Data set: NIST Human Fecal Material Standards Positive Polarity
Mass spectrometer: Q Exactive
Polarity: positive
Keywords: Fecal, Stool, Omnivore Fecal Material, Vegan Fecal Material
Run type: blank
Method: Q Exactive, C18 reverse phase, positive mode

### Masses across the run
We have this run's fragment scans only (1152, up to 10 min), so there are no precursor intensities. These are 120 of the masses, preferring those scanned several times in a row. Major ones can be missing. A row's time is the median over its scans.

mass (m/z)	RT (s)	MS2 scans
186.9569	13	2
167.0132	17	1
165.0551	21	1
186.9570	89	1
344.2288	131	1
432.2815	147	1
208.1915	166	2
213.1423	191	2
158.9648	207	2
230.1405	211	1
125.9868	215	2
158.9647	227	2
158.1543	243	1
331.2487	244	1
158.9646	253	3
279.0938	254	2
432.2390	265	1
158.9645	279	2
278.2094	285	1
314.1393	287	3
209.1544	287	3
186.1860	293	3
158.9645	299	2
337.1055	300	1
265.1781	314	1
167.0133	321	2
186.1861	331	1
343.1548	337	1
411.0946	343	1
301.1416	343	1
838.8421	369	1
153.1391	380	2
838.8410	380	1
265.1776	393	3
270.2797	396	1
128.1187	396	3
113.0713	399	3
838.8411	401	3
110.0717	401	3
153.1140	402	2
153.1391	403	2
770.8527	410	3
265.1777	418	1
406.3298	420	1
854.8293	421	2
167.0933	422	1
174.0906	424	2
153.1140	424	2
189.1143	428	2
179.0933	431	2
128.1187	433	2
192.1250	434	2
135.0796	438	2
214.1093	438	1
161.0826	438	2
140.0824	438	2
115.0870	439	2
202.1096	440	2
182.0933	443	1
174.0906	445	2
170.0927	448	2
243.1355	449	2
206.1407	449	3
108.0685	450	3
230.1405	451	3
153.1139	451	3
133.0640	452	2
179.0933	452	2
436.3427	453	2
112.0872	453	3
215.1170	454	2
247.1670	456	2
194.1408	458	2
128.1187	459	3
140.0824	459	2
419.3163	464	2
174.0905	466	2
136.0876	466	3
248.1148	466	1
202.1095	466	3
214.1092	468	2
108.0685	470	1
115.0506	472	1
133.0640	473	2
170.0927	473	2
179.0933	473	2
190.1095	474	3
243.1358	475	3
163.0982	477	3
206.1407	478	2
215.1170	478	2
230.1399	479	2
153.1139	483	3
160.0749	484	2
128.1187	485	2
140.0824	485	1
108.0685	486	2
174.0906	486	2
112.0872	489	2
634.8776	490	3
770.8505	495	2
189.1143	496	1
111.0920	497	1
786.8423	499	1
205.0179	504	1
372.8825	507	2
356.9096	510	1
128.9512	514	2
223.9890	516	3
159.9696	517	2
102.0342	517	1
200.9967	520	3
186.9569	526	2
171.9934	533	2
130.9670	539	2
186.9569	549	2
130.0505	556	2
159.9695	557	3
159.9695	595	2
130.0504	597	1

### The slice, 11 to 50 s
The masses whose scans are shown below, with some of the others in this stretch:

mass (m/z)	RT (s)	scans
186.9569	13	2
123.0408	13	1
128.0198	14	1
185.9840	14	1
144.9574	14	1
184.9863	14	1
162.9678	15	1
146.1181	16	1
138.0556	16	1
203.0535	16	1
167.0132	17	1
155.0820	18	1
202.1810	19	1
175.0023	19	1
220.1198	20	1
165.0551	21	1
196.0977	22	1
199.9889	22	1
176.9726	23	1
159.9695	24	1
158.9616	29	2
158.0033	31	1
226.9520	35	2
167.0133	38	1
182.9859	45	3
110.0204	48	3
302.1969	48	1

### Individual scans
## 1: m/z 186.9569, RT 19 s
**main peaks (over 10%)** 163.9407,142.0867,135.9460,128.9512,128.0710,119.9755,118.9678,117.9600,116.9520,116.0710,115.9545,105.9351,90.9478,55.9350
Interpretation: Reads as inorganic or metal-containing ion. A better scan would help confirm this. (p = 0.78)

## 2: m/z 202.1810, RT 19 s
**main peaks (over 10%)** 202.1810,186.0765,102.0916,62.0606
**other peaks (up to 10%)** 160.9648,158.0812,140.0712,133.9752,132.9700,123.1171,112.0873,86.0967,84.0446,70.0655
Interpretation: Tentatively 4-Hydroxy-1-(2-hydroxyethyl)-2,2,6,6-tetramethylpiperidine, CC1(C)CC(O)CC(C)(C)N1CCO or a related isomer (C11H23NO2, [M+H]+). (p = 0.52).
Chance of each structure for C11H23NO2 [M+H]+:
  0.26 4-Hydroxy-1-(2-hydroxyethyl)-2,2,6,6-tetramethylpiperidine, CC1(C)CC(O)CC(C)(C)N1CCO
  0.74 something else

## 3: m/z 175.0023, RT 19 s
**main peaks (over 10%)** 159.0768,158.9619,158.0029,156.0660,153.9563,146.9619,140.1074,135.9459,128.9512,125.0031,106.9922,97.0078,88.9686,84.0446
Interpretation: Unknown.

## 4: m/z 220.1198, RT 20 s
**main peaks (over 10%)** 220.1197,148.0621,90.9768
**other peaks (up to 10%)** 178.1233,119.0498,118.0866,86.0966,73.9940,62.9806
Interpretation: Composition C10H14N5O+; not identified further. A better scan would help confirm this.

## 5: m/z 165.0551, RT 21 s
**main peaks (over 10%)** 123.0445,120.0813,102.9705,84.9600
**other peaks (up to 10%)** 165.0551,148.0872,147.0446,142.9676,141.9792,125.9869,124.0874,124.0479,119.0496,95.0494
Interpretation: Mass differences fit C2H2O to 123.0445. Small ions: 123.0445 C7H7O2+.

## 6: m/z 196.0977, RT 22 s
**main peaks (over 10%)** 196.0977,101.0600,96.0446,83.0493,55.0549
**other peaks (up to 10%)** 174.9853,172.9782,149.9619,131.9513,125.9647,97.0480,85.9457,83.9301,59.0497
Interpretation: Composition C10H14NO3+; not identified further. A better scan would help confirm this. (p = 0.97).
Chance of each structure for C10H13NO3 [M+H]+:
  0.13 5-(4-oxo-1-pyridinyl)pentanoic acid, O=C(O)CCCCn1ccc(=O)cc1
  0.87 something else

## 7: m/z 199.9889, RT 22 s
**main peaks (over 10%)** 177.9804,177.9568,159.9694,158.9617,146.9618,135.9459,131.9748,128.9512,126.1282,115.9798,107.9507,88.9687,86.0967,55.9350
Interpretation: Reads as inorganic or metal-containing ion. (p = 0.80)

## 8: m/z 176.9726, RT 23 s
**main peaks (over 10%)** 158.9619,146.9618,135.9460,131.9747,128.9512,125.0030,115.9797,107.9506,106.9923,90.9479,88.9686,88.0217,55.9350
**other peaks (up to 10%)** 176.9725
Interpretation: Reads as inorganic or metal-containing ion. (p = 0.80)

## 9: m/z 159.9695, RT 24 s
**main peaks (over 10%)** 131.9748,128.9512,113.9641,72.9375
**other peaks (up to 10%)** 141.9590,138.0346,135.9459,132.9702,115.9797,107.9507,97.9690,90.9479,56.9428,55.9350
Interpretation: Reads as inorganic or metal-containing ion. (p = 0.80)

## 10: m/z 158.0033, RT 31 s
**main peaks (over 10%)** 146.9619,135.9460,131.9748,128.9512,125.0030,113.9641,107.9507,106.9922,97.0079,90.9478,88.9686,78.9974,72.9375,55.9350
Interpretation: Reads as inorganic or metal-containing ion. A better scan would help confirm this. (p = 0.78)

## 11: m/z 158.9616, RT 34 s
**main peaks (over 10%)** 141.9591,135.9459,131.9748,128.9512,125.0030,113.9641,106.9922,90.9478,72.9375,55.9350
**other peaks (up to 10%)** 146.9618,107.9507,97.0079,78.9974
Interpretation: Reads as salt cluster ion. (p = 0.80)

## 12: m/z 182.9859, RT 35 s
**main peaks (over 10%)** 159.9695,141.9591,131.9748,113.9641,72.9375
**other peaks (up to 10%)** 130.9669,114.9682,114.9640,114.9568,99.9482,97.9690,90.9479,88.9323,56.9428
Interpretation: Reads as inorganic or metal-containing ion. (p = 0.80)

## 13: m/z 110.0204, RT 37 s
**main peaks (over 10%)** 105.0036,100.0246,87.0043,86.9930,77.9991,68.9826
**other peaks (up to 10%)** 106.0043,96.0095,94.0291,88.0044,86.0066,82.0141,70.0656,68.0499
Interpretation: Reads as inorganic or metal-containing ion. (p = 0.65)

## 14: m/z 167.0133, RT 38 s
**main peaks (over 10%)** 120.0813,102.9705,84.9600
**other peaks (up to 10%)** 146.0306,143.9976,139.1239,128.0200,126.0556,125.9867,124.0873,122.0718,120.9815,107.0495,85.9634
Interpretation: Probably not a sample metabolite as such: calcium adduct ion, CaC5H7N2O2+. (p = 0.86)

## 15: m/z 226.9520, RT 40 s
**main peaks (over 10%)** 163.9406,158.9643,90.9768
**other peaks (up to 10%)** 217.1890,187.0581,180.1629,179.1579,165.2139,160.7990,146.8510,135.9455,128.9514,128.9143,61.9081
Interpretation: Reads as salt cluster ion. (p = 0.80)

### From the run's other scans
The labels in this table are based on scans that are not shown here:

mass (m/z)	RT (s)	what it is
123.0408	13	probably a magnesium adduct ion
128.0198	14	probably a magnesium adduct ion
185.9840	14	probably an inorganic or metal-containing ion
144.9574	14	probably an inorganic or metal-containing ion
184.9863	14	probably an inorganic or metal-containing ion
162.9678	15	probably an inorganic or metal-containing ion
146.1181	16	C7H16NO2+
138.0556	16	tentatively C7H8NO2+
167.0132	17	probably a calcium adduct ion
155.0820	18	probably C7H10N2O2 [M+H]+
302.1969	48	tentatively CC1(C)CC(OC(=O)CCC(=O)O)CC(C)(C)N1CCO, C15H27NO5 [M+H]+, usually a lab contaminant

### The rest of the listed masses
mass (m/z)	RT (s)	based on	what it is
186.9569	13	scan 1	probably an inorganic or metal-containing ion
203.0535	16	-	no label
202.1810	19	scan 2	tentatively 4-Hydroxy-1-(2-hydroxyethyl)-2,2,6,6-tetramethylpiperidine or an isomer, C11H23NO2 [M+H]+, usually a lab contaminant
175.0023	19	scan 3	no label
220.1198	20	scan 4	probably C10H14N5O+
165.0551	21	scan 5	no label
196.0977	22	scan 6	probably C10H14NO3+
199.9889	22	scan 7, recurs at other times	probably an inorganic or metal-containing ion (perhaps background, or a peak's tail)
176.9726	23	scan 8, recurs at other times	probably an inorganic or metal-containing ion (perhaps background, or a peak's tail)
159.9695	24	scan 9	probably an inorganic or metal-containing ion
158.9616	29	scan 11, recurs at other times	probably a salt cluster ion (perhaps background, or a peak's tail)
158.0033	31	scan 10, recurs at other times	probably an inorganic or metal-containing ion (perhaps background, or a peak's tail)
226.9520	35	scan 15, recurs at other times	probably a salt cluster ion (perhaps background, or a peak's tail)
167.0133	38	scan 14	probably a calcium adduct ion
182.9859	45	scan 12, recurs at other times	probably an inorganic or metal-containing ion (perhaps background, or a peak's tail)
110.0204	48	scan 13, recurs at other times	probably an inorganic or metal-containing ion (perhaps background, or a peak's tail)